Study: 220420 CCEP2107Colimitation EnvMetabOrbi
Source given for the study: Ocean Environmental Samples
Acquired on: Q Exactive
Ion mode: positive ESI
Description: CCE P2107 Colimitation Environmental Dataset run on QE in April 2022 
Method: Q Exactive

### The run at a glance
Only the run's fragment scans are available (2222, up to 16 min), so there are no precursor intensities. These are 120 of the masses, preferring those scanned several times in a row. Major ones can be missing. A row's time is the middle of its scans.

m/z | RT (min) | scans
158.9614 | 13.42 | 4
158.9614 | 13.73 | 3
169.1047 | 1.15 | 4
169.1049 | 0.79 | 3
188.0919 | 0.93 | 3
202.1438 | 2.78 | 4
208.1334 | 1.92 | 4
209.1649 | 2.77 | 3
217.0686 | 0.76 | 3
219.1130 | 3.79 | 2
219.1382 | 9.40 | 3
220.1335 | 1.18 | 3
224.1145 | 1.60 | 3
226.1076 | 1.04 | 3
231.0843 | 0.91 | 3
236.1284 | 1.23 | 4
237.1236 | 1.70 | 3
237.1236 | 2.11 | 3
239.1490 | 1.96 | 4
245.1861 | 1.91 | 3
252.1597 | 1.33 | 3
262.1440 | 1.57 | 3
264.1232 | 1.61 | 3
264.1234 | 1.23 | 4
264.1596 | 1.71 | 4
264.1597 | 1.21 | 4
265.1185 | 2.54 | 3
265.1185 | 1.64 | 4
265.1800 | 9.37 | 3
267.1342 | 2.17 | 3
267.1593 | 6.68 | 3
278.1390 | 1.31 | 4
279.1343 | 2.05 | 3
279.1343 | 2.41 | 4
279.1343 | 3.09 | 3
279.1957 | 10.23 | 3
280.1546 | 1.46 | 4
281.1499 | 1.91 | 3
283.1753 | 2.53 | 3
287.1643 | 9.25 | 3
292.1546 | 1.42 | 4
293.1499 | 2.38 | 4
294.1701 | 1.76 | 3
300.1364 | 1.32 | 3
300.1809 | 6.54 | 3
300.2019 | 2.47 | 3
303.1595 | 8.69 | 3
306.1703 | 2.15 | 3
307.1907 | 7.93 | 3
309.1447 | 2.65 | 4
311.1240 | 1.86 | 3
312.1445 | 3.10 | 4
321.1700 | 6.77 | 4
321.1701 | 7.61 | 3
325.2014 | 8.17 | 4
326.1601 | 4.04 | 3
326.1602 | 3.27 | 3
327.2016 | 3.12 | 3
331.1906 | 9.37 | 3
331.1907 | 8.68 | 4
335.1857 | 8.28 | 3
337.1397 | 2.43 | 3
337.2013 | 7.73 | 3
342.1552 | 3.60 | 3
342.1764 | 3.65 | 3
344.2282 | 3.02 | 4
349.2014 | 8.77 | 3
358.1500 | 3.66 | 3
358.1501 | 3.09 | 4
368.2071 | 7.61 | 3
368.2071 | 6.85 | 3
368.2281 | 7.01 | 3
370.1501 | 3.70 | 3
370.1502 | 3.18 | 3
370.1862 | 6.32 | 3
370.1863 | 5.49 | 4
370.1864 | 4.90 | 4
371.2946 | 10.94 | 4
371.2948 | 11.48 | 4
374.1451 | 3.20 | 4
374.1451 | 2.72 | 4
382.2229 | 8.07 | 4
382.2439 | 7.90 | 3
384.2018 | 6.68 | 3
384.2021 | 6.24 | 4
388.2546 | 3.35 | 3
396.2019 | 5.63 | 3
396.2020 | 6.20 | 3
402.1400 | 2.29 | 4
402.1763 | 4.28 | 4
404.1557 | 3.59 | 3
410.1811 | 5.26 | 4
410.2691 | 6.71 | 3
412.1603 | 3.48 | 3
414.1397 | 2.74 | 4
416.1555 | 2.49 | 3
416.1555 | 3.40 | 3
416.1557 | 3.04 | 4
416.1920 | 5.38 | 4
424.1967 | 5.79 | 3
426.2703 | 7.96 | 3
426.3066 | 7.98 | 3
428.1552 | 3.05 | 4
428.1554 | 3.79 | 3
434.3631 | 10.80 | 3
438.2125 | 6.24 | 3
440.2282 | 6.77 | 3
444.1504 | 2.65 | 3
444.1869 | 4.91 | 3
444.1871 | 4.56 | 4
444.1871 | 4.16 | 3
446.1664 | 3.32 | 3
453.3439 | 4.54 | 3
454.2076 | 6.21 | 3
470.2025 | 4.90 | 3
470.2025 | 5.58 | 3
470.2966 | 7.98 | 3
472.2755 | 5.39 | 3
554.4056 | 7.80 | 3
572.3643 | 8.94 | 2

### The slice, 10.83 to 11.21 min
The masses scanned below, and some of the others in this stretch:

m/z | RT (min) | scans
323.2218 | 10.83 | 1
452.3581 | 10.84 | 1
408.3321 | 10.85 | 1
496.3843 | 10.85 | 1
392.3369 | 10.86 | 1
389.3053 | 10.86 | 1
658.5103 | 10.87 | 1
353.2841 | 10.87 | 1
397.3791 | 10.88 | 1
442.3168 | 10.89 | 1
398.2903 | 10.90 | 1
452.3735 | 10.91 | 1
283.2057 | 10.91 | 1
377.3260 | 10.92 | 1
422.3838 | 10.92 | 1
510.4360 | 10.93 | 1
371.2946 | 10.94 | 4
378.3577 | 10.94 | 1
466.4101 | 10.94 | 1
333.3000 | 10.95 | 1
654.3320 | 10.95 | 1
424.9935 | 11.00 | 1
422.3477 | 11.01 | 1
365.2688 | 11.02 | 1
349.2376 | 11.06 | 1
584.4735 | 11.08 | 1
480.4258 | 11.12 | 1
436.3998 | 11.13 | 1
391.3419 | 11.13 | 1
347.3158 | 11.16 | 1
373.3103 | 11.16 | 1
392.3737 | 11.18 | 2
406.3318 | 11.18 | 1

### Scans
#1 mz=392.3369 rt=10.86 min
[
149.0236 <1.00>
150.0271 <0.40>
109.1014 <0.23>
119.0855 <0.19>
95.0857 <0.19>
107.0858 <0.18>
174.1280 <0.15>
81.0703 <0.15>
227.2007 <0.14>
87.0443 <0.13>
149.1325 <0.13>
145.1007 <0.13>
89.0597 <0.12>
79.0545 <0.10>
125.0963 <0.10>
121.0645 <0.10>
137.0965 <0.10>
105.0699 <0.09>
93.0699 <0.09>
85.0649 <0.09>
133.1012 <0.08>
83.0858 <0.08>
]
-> By mass alone: 174.1280 C12H16N+, 149.1325 C11H17+, 137.0965 C9H13O+, 133.1012 C10H13+, 125.0963 C8H13O+, 121.0645 C8H9O+, 119.0855 C9H11+, 109.1014 C8H13+, 107.0858 C8H11+, 105.0699 C8H9+, 95.0857 C7H11+, 93.0699 C7H9+, 89.0597 C4H9O2+, 87.0443 C4H7O2+, 85.0649 C5H9O+, 83.0858 C6H11+, 81.0703 C6H9+, 79.0545 C6H7+.

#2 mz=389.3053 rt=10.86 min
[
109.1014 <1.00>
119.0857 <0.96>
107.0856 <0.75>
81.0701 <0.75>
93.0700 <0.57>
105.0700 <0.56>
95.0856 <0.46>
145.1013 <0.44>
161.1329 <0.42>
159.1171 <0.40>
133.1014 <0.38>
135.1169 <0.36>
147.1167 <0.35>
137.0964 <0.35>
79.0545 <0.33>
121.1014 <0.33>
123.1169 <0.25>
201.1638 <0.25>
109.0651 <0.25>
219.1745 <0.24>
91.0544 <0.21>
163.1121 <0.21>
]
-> C25H41O3+; most likely C25H40O3 as [M+H]+. No structure assigned. (p = 0.71).
Annotated peaks: m/z 79.0545 C6H7+; m/z 81.0701 C6H9+; m/z 91.0544 C7H7+; m/z 93.0700 C7H9+; m/z 95.0856 C7H11+; m/z 105.0700 C8H9+; m/z 107.0856 C8H11+; m/z 109.0651 C7H9O+; m/z 109.1014 C8H13+; m/z 119.0857 C9H11+; m/z 121.1014 C9H13+; m/z 123.1169 C9H15+; m/z 133.1014 C10H13+; m/z 135.1169 C10H15+; m/z 137.0964 C9H13O+; m/z 145.1013 C11H13+; m/z 147.1167 C11H15+; m/z 159.1171 C12H15+; m/z 161.1329 C12H17+; m/z 163.1121 C11H15O+; m/z 201.1638 C15H21+ loss of C10H20O3; m/z 219.1745 C15H23O+ loss of C10H18O2

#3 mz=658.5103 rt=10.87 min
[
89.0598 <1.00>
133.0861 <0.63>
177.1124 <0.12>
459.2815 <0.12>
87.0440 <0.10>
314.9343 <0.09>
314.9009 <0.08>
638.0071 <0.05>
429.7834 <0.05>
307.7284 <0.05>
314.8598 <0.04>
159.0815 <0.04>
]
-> C33H72NO11+; most likely C33H68O11 as [M+NH4]+. No structure assigned. (p = 0.77). Likely class: Organooxygen compounds.
Chance of each structure for C33H68O11 [M+NH4]+: C13-Alcohol-10-ethoxylate, CCCCCCCCCCCCCOCCOCCOCCOCCOCCOCCOCCOCCOCCOCCO, p=23%; CCCCCCCCCCCC(C)OCCOCCOCCOCCOCCOCCOCCOCCOCCOCCO, p=20%; CC(C)CCCCCCCCCCOCCOCCOCCOCCOCCOCCOCCOCCOCCOCCO, p=5%; something else, p=52%
Annotated peaks: m/z 87.0440 C4H7O2+; m/z 89.0598 C4H9O2+; m/z 133.0861 C6H13O3+; m/z 177.1124 C8H17O4+; m/z 459.2815 C20H43O11+ loss of C13H29N

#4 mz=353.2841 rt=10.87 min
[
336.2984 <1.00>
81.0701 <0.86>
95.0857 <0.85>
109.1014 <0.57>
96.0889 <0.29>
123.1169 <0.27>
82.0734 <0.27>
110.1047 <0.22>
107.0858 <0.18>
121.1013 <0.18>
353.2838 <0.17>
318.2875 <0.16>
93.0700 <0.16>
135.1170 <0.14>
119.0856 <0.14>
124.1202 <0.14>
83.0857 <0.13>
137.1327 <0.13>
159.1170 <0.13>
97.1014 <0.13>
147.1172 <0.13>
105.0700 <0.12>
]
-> The ion is C25H37O+. (p = 0.97). Likely class: Prenol lipids. A better scan would help confirm this.
Annotated peaks: m/z 81.0701 C6H9+; m/z 83.0857 C6H11+; m/z 93.0700 C7H9+; m/z 95.0857 C7H11+; m/z 97.1014 C7H13+; m/z 105.0700 C8H9+; m/z 107.0858 C8H11+; m/z 109.1014 C8H13+; m/z 119.0856 C9H11+; m/z 121.1013 C9H13+; m/z 123.1169 C9H15+; m/z 135.1170 C10H15+; m/z 137.1327 C10H17+; m/z 147.1172 C11H15+; m/z 159.1170 C12H15+ loss of C13H22O; m/z 353.2838 C25H37O+ precursor

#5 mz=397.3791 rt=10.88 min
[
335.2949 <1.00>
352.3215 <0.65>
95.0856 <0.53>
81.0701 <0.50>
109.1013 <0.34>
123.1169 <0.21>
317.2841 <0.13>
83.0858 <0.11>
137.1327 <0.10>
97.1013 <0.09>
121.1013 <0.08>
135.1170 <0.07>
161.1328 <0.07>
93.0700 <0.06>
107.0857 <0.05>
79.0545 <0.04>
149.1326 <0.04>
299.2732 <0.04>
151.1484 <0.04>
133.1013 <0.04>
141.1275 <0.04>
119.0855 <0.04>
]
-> Neutral losses: C2H7N to 352.3215. By mass alone: 161.1328 C12H17+, 137.1327 C10H17+, 135.1170 C10H15+, 123.1169 C9H15+, 121.1013 C9H13+, 109.1013 C8H13+, 107.0857 C8H11+, 97.1013 C7H13+, 95.0856 C7H11+, 93.0700 C7H9+, 83.0858 C6H11+, 81.0701 C6H9+. Candidate ion formulas, none certain: C24H49N2O2+ 0.21.

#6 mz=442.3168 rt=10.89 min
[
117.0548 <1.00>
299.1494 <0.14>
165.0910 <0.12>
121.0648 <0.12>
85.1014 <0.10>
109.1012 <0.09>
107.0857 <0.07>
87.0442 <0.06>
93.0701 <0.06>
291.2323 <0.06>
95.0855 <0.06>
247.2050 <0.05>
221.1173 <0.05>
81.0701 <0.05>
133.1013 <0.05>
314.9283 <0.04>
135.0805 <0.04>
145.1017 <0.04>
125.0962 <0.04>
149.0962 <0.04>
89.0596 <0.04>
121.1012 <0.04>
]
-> Tentatively CCCCCCCCCc1ccc(OCCOCCOCCOCC(=O)OC)cc1 or a related isomer (C24H40O6, [M+NH4]+). (p = 0.51).
Chance of each structure for C24H40O6 [M+NH4]+: CCCCCCCCCc1ccc(OCCOCCOCCOCC(=O)OC)cc1, p=17%; something else, p=83%
Annotated peaks: m/z 81.0701 C6H9+; m/z 85.1014 C6H13+; m/z 87.0442 C4H7O2+; m/z 93.0701 C7H9+; m/z 95.0855 C7H11+; m/z 107.0857 C8H11+; m/z 109.1012 C8H13+; m/z 117.0548 C5H9O3+; m/z 121.0648 C8H9O+; m/z 125.0962 C8H13O+; m/z 133.1013 C10H13+; m/z 135.0805 C9H11O+; m/z 145.1017 C11H13+; m/z 149.0962 C10H13O+; m/z 165.0910 C10H13O2+; m/z 221.1173 C13H17O3+; m/z 247.2050 C17H27O+ loss of C7H17NO5; m/z 291.2323 C19H31O2+ loss of C5H13NO4; m/z 299.1494 C15H23O6+ loss of C9H21N

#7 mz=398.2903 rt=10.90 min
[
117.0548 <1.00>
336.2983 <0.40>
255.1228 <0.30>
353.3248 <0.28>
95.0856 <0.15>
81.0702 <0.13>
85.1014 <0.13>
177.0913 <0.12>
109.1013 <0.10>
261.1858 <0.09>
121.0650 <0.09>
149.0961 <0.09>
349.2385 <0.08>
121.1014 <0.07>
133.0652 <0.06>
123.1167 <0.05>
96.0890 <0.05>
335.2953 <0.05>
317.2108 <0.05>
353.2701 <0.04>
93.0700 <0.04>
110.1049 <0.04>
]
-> C22H40NO5+; most likely C22H36O5 as [M+NH4]+. No structure assigned. (p = 0.93).
Annotated peaks: m/z 81.0702 C6H9+; m/z 85.1014 C6H13+; m/z 93.0700 C7H9+; m/z 95.0856 C7H11+; m/z 109.1013 C8H13+; m/z 117.0548 C5H9O3+; m/z 121.0650 C8H9O+; m/z 121.1014 C9H13+; m/z 123.1167 C9H15+; m/z 133.0652 C9H9O+; m/z 149.0961 C10H13O+; m/z 177.0913 C11H13O2+; m/z 255.1228 C13H19O5+ loss of C9H21N; m/z 317.2108 C20H29O3+; m/z 349.2385 C21H33O4+

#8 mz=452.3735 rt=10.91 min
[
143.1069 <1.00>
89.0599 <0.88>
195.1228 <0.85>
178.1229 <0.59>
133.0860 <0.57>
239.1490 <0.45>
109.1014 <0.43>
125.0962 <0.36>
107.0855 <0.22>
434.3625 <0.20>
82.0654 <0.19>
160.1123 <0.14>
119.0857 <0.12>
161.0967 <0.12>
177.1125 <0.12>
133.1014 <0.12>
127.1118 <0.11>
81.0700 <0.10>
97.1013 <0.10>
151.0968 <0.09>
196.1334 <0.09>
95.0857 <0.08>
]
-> Best ion formula, uncertain: C27H50NO4+. (p = 0.82).
Annotated peaks: m/z 81.0700 C6H9+; m/z 95.0857 C7H11+; m/z 97.1013 C7H13+; m/z 107.0855 C8H11+; m/z 109.1014 C8H13+; m/z 119.0857 C9H11+; m/z 125.0962 C8H13O+; m/z 127.1118 C8H15O+; m/z 133.1014 C10H13+; m/z 143.1069 C8H15O2+; m/z 151.0968 C6H15O4+; m/z 160.1123 C11H14N+; m/z 161.0967 C11H13O+; m/z 178.1229 C11H16NO+; m/z 196.1334 C11H18NO2+; m/z 434.3625 C27H48NO3+ loss of H2O

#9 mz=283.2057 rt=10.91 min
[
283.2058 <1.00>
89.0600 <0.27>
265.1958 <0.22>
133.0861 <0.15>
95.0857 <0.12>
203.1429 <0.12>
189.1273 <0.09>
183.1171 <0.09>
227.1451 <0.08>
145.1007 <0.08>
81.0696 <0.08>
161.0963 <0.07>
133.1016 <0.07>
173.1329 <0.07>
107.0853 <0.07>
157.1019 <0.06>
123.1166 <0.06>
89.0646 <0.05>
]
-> Best ion formula, uncertain: C20H27O+. (p = 0.74).
Chance of each structure: C=C1CC2C3CC=C4C=C(C)CCC4C3CCC2(C)C1=O as [M+H]+, p=17%; C=C1CCC2C3CC4CC5(CCC(=O)C=C45)C3CCC12C as [M+H]+, p=4%; Norvinisterone, C=CC1(O)CCC2C3CCC4=CC(=O)CCC4C3CCC21C as [M+H-H2O]+, p=4%; something else, p=75%
Annotated peaks: m/z 81.0696 C6H9+; m/z 95.0857 C7H11+ loss of C13H16O; m/z 107.0853 C8H11+ loss of C12H16O; m/z 123.1166 C9H15+ loss of C11H12O; m/z 133.1016 C10H13+ loss of C10H14O; m/z 145.1007 C11H13+ loss of C9H14O; m/z 157.1019 C12H13+ loss of C8H14O; m/z 161.0963 C11H13O+ loss of C9H14; m/z 173.1329 C13H17+ loss of C7H10O; m/z 183.1171 C14H15+ loss of C6H12O; m/z 189.1273 C13H17O+ loss of C7H10; m/z 203.1429 C14H19O+ loss of C6H8; m/z 265.1958 C20H25+ loss of H2O; m/z 283.2058 C20H27O+ precursor

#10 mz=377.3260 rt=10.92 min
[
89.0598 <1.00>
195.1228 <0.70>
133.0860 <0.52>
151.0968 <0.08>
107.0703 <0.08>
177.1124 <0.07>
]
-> C21H45O5+; most likely C21H44O5 as [M+H]+. No structure assigned. (p = 0.97).
Chance of each structure for C21H44O5 [M+H]+: 2-[2-[2-(2-tridecoxyethoxy)ethoxy]ethoxy]ethanol, CCCCCCCCCCCCCOCCOCCOCCOCCO, p=46%; 2-[2-[2-[2-(11-methyldodecoxy)ethoxy]ethoxy]ethoxy]ethanol, CC(C)CCCCCCCCCCOCCOCCOCCOCCO, p=3%; something else, p=51%
Annotated peaks: m/z 107.0703 C4H11O3+; m/z 151.0968 C6H15O4+; m/z 195.1228 C8H19O5+ loss of C13H26

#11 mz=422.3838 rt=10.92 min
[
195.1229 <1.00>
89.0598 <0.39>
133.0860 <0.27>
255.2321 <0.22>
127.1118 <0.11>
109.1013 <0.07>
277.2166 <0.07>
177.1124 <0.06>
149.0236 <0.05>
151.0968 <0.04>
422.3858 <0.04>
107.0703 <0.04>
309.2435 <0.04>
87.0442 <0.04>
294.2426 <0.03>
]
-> Tentatively 2-[2-[2-(2-pentadecoxyethoxy)ethoxy]ethoxy]ethanol, CCCCCCCCCCCCCCCOCCOCCOCCOCCO or a related isomer (C23H48O5, [M+NH4]+). (p = 0.53).
Annotated peaks: m/z 109.1013 C8H13+; m/z 127.1118 C8H15O+; m/z 151.0968 C6H15O4+; m/z 195.1229 C8H19O5+; m/z 422.3858 C23H52NO5+ precursor

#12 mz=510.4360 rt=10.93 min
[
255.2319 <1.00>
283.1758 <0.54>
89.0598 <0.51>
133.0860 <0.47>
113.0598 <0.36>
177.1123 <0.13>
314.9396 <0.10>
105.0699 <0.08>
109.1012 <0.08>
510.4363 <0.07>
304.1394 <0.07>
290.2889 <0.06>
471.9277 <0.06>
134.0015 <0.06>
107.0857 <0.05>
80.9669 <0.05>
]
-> C27H60NO7+; most likely C27H56O7 as [M+NH4]+. No structure assigned. (p = 0.88).
Chance of each structure for C27H56O7 [M+NH4]+: CCCCCCCCCCCCCCCOCCOCCOCCOCCOCCOCCO, p=51%; something else, p=49%
Annotated peaks: m/z 105.0699 C8H9+; m/z 107.0857 C8H11+; m/z 109.1012 C8H13+; m/z 113.0598 C6H9O2+; m/z 255.2319 C16H31O2+; m/z 283.1758 C12H27O7+; m/z 510.4363 C27H60NO7+ precursor

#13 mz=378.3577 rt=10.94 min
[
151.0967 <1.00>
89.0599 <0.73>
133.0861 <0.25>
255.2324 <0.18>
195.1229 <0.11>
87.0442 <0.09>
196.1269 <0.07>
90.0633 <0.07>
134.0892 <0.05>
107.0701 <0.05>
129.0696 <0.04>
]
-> Tentatively 2-[2-(2-pentadecoxyethoxy)ethoxy]ethanol, CCCCCCCCCCCCCCCOCCOCCOCCO or a related isomer (C21H44O4, [M+NH4]+). (p = 0.52). Likely class: Organooxygen compounds.
Annotated peaks: m/z 87.0442 C4H7O2+; m/z 107.0701 C4H11O3+; m/z 151.0967 C6H15O4+

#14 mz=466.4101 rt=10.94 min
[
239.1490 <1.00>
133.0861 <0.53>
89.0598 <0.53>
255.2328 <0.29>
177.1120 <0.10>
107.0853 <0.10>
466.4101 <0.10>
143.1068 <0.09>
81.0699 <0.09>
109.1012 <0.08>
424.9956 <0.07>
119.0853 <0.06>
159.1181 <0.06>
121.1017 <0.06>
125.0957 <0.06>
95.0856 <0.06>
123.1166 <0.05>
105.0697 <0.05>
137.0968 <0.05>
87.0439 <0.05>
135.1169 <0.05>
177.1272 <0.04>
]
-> C25H56NO6+; most likely C25H52O6 as [M+NH4]+. No structure assigned. (p = 0.85).
Chance of each structure for C25H52O6 [M+NH4]+: CCCCCCCCCCCCCCCOCCOCCOCCOCCOCCO, p=22%; CCCCCCCCCCCCCC(C)OCCOCCOCCOCCOCCO (in silico), p=4%; something else, p=74%
Annotated peaks: m/z 81.0699 C6H9+; m/z 87.0439 C4H7O2+; m/z 95.0856 C7H11+; m/z 105.0697 C8H9+; m/z 107.0853 C8H11+; m/z 109.1012 C8H13+; m/z 119.0853 C9H11+; m/z 121.1017 C9H13+; m/z 123.1166 C9H15+; m/z 125.0957 C8H13O+; m/z 135.1169 C10H15+; m/z 137.0968 C9H13O+; m/z 143.1068 C8H15O2+; m/z 177.1272 C12H17O+; m/z 239.1490 C10H23O6+; m/z 255.2328 C16H31O2+; m/z 466.4101 C25H56NO6+ precursor

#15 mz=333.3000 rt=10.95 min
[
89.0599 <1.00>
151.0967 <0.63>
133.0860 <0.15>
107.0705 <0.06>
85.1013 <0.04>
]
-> Tentatively 2-[2-(2-tridecoxyethoxy)ethoxy]ethanol, CCCCCCCCCCCCCOCCOCCOCCO or a related isomer (C19H40O4, [M+H]+). (p = 0.69). Likely class: Organooxygen compounds.
Annotated peaks: m/z 85.1013 C6H13+; m/z 107.0705 C4H11O3+; m/z 151.0967 C6H15O4+ loss of C13H26

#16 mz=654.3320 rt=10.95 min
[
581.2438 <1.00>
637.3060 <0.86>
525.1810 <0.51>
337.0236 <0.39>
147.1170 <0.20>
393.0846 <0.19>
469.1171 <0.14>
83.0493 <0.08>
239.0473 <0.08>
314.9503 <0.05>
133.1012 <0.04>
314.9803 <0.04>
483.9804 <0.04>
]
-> [M+NH4]+ of C33H50O8P2; best candidate, uncertain: CC(C)(C)c1ccc(OP2(=O)OCC3(CO2)COP(=O)(Oc2ccc(C(C)(C)C)cc2C(C)(C)C)OC3)c(C(C)(C)C)c1. (p = 0.66). Likely class: Organic phosphoric acids and derivatives.
Chance of each structure for C33H50O8P2 [M+NH4]+: CC(C)(C)c1ccc(OP2(=O)OCC3(CO2)COP(=O)(Oc2ccc(C(C)(C)C)cc2C(C)(C)C)OC3)c(C(C)(C)C)c1, p=66%; something else, p=34%
Annotated peaks: m/z 83.0493 C5H7O+; m/z 133.1012 C10H13+; m/z 147.1170 C11H15+; m/z 239.0473 C11H12O4P+; m/z 337.0236 C11H15O8P2+; m/z 469.1171 C21H27O8P2+ loss of C12H27N; m/z 525.1810 C25H35O8P2+ loss of C8H19N; m/z 581.2438 C29H43O8P2+ loss of C4H11N; m/z 637.3060 C33H51O8P2+ loss of NH3

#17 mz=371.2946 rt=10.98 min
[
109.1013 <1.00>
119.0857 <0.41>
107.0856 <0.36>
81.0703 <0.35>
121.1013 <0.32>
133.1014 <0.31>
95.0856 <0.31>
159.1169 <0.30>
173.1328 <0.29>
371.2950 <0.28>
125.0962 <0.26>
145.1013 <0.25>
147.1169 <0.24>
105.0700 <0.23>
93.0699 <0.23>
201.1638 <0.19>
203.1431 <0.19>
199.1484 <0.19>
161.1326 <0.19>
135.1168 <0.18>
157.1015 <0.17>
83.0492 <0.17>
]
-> Appears at about the same time as scan 2, and the two masses fit one molecule, C25H40O3, as [M+H]+ there and [M+H-H2O]+ here. So this ion is probably C25H39O2+.
Annotated peaks: m/z 81.0703 C6H9+; m/z 83.0492 C5H7O+; m/z 93.0699 C7H9+; m/z 95.0856 C7H11+; m/z 105.0700 C8H9+; m/z 107.0856 C8H11+; m/z 109.1013 C8H13+; m/z 119.0857 C9H11+; m/z 121.1013 C9H13+; m/z 125.0962 C8H13O+; m/z 133.1014 C10H13+; m/z 135.1168 C10H15+; m/z 145.1013 C11H13+; m/z 147.1169 C11H15+; m/z 157.1015 C12H13+; m/z 159.1169 C12H15+; m/z 161.1326 C12H17+; m/z 173.1328 C13H17+ loss of C12H22O2; m/z 199.1484 C15H19+ loss of C10H20O2; m/z 201.1638 C15H21+ loss of C10H18O2; m/z 203.1431 C14H19O+ loss of C11H20O; m/z 371.2950 C25H39O2+ precursor

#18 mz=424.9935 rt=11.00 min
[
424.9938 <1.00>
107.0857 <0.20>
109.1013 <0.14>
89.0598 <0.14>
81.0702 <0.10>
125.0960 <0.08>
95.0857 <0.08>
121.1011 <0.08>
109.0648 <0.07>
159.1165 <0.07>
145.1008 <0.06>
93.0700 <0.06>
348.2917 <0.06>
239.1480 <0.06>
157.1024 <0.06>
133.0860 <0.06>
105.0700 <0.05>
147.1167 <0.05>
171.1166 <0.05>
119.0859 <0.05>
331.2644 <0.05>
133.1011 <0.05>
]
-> By mass alone: 171.1166 C13H15+, 159.1165 C12H15+, 147.1167 C11H15+, 133.1011 C10H13+, 133.0860 C6H13O3+, 125.0960 C8H13O+, 121.1011 C9H13+, 119.0859 C9H11+, 109.1013 C8H13+, 109.0648 C7H9O+, 107.0857 C8H11+, 105.0700 C8H9+, 95.0857 C7H11+, 93.0700 C7H9+, 89.0598 C4H9O2+, 81.0702 C6H9+. Possible markers: 133.0860 (polyethylene glycol unit), 89.0598 (polyethylene glycol unit).

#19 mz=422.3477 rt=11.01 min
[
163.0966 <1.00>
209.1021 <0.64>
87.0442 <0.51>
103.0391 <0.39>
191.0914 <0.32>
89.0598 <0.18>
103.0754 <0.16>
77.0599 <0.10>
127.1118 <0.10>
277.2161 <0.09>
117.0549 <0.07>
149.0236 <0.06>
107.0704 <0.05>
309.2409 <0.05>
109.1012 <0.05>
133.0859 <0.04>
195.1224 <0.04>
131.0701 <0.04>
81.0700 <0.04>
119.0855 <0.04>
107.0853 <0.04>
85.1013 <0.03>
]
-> C22H48NO6+; most likely C22H44O6 as [M+NH4]+. No structure assigned. A better scan would help confirm this. (p = 0.78).
Chance of each structure for C22H44O6 [M+NH4]+: 2-[2-[2-(2-dodecoxyethoxy)ethoxy]ethoxy]ethyl acetate, CCCCCCCCCCCCOCCOCCOCCOCCOC(C)=O, p=19%; methyl 3-[2-[2-(2-dodecoxyethoxy)ethoxy]ethoxy]propanoate, CCCCCCCCCCCCOCCOCCOCCOCCC(=O)OC, p=11%; something else, p=70%
Annotated peaks: m/z 77.0599 C3H9O2+; m/z 81.0700 C6H9+; m/z 87.0442 C4H7O2+; m/z 103.0391 C4H7O3+; m/z 103.0754 C5H11O2+; m/z 107.0704 C4H11O3+; m/z 109.1012 C8H13+; m/z 117.0549 C5H9O3+; m/z 127.1118 C8H15O+; m/z 131.0701 C6H11O3+; m/z 163.0966 C7H15O4+; m/z 191.0914 C8H15O5+; m/z 195.1224 C8H19O5+; m/z 209.1021 C8H17O6+

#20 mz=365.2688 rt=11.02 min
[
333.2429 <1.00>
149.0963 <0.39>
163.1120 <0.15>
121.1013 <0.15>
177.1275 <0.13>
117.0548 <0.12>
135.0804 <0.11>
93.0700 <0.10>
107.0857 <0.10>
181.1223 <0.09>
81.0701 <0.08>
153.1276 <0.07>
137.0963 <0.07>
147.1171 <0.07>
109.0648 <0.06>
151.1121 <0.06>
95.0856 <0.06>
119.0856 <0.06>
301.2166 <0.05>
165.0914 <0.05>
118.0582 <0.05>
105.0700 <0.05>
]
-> The ion is C22H37O4+. (p = 1.00).
Annotated peaks: m/z 81.0701 C6H9+; m/z 93.0700 C7H9+; m/z 95.0856 C7H11+; m/z 105.0700 C8H9+; m/z 107.0857 C8H11+; m/z 109.0648 C7H9O+; m/z 117.0548 C5H9O3+; m/z 119.0856 C9H11+; m/z 121.1013 C9H13+; m/z 135.0804 C9H11O+; m/z 137.0963 C9H13O+; m/z 147.1171 C11H15+; m/z 149.0963 C10H13O+; m/z 151.1121 C10H15O+; m/z 153.1276 C10H17O+; m/z 163.1120 C11H15O+; m/z 165.0914 C10H13O2+; m/z 177.1275 C12H17O+ loss of C10H20O3; m/z 181.1223 C11H17O2+ loss of C11H20O2; m/z 301.2166 C20H29O2+; m/z 333.2429 C21H33O3+ loss of CH4O

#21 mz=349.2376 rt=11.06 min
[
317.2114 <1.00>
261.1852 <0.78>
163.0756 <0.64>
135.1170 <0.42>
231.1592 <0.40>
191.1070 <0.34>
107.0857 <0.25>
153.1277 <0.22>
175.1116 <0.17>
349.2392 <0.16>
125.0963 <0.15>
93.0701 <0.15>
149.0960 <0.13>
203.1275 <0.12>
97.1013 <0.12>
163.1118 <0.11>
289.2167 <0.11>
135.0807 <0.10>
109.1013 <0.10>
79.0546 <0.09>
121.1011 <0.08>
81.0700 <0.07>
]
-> C21H33O4+; most likely C21H32O4 as [M+H]+. No structure assigned. (p = 0.90).
Annotated peaks: m/z 79.0546 C6H7+; m/z 81.0700 C6H9+; m/z 93.0701 C7H9+; m/z 97.1013 C7H13+; m/z 107.0857 C8H11+; m/z 109.1013 C8H13+; m/z 121.1011 C9H13+; m/z 125.0963 C8H13O+; m/z 135.0807 C9H11O+; m/z 135.1170 C10H15+; m/z 149.0960 C10H13O+; m/z 153.1277 C10H17O+ loss of C11H16O3; m/z 163.0756 C10H11O2+ loss of C11H22O2; m/z 163.1118 C11H15O+ loss of C10H18O3; m/z 175.1116 C12H15O+ loss of C9H18O3; m/z 191.1070 C12H15O2+ loss of C9H18O2; m/z 203.1275 C10H19O4+ loss of C11H14; m/z 231.1592 C12H23O4+ loss of C9H10; m/z 261.1852 C17H25O2+ loss of C4H8O2; m/z 289.2167 C19H29O2+ loss of C2H4O2; m/z 317.2114 C20H29O3+ loss of CH4O; m/z 349.2392 C21H33O4+ precursor

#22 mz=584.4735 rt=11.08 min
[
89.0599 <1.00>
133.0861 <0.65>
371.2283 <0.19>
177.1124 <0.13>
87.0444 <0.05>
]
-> Tentatively CCCCCCCCCCCCCCOCCOCCOCCOCCOCCOCCOCCOCCO or a related isomer (C30H62O9, [M+NH4]+). (p = 0.60).
Annotated peaks: m/z 87.0444 C4H7O2+; m/z 89.0599 C4H9O2+; m/z 133.0861 C6H13O3+; m/z 177.1124 C8H17O4+; m/z 371.2283 C16H35O9+

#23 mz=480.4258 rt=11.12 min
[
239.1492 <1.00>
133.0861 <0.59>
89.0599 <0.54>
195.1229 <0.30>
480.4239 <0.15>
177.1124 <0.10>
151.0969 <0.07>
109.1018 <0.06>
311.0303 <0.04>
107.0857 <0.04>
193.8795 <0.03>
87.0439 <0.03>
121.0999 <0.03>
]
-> Tentatively 2-[2-[2-[2-(2-hexadecoxyethoxy)ethoxy]ethoxy]ethoxy]ethanol, CCCCCCCCCCCCCCCCOCCOCCOCCOCCOCCO or a related isomer (C26H54O6, [M+NH4]+). (p = 0.55). Likely class: Organooxygen compounds.
Annotated peaks: m/z 109.1018 C8H13+; m/z 151.0969 C6H15O4+; m/z 195.1229 C8H19O5+; m/z 239.1492 C10H23O6+; m/z 480.4239 C26H58NO6+ precursor

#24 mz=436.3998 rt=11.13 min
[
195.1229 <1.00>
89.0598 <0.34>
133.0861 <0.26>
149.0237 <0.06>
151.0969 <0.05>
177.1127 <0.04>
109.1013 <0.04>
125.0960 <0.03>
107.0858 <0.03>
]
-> Tentatively 2-[2-[2-(2-hexadecoxyethoxy)ethoxy]ethoxy]ethanol, CCCCCCCCCCCCCCCCOCCOCCOCCOCCO or a related isomer (C24H50O5, [M+NH4]+). (p = 0.51).
Annotated peaks: m/z 109.1013 C8H13+; m/z 151.0969 C6H15O4+; m/z 195.1229 C8H19O5+

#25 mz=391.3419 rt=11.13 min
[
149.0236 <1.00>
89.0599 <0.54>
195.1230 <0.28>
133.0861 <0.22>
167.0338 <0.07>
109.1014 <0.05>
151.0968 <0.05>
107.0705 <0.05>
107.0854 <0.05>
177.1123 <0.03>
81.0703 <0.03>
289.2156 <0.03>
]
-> The ion is C22H47O5+. (p = 1.00). Likely class: Organooxygen compounds.
Annotated peaks: m/z 107.0705 C4H11O3+; m/z 107.0854 C8H11+; m/z 109.1014 C8H13+; m/z 151.0968 C6H15O4+; m/z 195.1230 C8H19O5+ loss of C14H28

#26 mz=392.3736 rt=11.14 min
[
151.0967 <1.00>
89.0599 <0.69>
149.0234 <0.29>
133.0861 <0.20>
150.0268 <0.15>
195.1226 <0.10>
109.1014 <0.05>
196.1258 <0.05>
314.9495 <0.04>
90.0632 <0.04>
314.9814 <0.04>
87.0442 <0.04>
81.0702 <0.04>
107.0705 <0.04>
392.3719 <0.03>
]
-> Likely 2-[2-(2-hexadecoxyethoxy)ethoxy]ethanol, CCCCCCCCCCCCCCCCOCCOCCOCCO or a close isomer (C22H46O4, [M+NH4]+). (p = 0.71).
Annotated peaks: m/z 87.0442 C4H7O2+; m/z 109.1014 C8H13+; m/z 151.0967 C6H15O4+; m/z 392.3719 C22H50NO4+ precursor

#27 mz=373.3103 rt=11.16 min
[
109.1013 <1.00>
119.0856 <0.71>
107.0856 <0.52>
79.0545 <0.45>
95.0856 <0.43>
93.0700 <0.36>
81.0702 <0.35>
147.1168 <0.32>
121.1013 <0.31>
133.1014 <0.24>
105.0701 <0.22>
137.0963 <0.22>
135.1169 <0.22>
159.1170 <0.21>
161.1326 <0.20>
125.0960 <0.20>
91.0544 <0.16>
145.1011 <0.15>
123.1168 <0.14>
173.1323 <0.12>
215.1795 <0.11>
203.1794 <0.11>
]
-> The ion is C25H41O2+. (p = 1.00).
Annotated peaks: m/z 79.0545 C6H7+; m/z 81.0702 C6H9+; m/z 91.0544 C7H7+; m/z 93.0700 C7H9+; m/z 95.0856 C7H11+; m/z 105.0701 C8H9+; m/z 107.0856 C8H11+; m/z 109.1013 C8H13+; m/z 119.0856 C9H11+; m/z 121.1013 C9H13+; m/z 123.1168 C9H15+; m/z 125.0960 C8H13O+; m/z 133.1014 C10H13+; m/z 135.1169 C10H15+; m/z 137.0963 C9H13O+; m/z 145.1011 C11H13+; m/z 147.1168 C11H15+; m/z 159.1170 C12H15+; m/z 161.1326 C12H17+; m/z 173.1323 C13H17+; m/z 203.1794 C15H23+ loss of C10H18O2; m/z 215.1795 C16H23+ loss of C9H18O2

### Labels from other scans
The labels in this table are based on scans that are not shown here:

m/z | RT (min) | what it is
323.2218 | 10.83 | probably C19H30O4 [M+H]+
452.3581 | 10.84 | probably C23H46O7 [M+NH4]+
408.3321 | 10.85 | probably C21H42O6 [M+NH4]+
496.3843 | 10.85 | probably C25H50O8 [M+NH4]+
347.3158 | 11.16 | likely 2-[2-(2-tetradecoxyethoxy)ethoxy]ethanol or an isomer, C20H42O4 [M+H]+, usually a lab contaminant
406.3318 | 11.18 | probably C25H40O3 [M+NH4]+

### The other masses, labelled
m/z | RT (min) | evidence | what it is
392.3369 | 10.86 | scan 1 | unknown
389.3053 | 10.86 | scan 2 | probably C25H40O3 [M+H]+
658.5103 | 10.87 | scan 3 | probably C33H68O11 [M+NH4]+
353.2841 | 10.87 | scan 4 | probably C25H37O+
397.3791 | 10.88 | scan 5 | unknown
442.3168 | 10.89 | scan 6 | tentatively CCCCCCCCCc1ccc(OCCOCCOCCOCC(=O)OC)cc1 or an isomer, C24H40O6 [M+NH4]+, usually a lab contaminant
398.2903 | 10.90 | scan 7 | probably C22H36O5 [M+NH4]+
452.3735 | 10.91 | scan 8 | tentatively C27H50NO4+
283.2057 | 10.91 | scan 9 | tentatively C20H27O+
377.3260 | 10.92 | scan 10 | probably C21H44O5 [M+H]+
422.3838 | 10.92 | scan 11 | tentatively 2-[2-[2-(2-pentadecoxyethoxy)ethoxy]ethoxy]ethanol or an isomer, C23H48O5 [M+NH4]+, usually a lab contaminant
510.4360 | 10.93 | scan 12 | probably C27H56O7 [M+NH4]+
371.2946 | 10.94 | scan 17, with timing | probably [M+H-H2O]+ of the molecule that gives 389.3053 (C25H40O3)
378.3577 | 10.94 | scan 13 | tentatively 2-[2-(2-pentadecoxyethoxy)ethoxy]ethanol or an isomer, C21H44O4 [M+NH4]+, usually a lab contaminant
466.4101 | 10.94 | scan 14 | probably C25H52O6 [M+NH4]+
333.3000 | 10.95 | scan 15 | tentatively 2-[2-(2-tridecoxyethoxy)ethoxy]ethanol or an isomer, C19H40O4 [M+H]+, usually a lab contaminant
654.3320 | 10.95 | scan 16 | tentatively CC(C)(C)c1ccc(OP2(=O)OCC3(CO2)COP(=O)(Oc2ccc(C(C)(C)C)cc2C(C)(C)C)OC3)c(C(C)(C)C)c1, C33H50O8P2 [M+NH4]+, usually a lab contaminant
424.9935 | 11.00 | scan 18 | unknown
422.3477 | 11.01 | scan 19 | probably C22H44O6 [M+NH4]+
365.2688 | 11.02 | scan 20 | C22H37O4+
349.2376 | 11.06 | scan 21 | probably C21H32O4 [M+H]+
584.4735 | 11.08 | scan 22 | tentatively CCCCCCCCCCCCCCOCCOCCOCCOCCOCCOCCOCCOCCO or an isomer, C30H62O9 [M+NH4]+, usually a lab contaminant
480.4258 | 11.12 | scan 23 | tentatively 2-[2-[2-[2-(2-hexadecoxyethoxy)ethoxy]ethoxy]ethoxy]ethanol or an isomer, C26H54O6 [M+NH4]+, usually a lab contaminant
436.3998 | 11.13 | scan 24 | tentatively 2-[2-[2-(2-hexadecoxyethoxy)ethoxy]ethoxy]ethanol or an isomer, C24H50O5 [M+NH4]+, usually a lab contaminant
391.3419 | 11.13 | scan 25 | C22H47O5+
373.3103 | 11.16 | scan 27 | C25H41O2+
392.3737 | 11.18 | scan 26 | likely 2-[2-(2-hexadecoxyethoxy)ethoxy]ethanol or an isomer, C22H46O4 [M+NH4]+, usually a lab contaminant

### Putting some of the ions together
- At 10.86 min, 2 masses probably come from one molecule, C25H40O3: 389.3053 [M+H]+ and 371.2946 [M+H-H2O]+.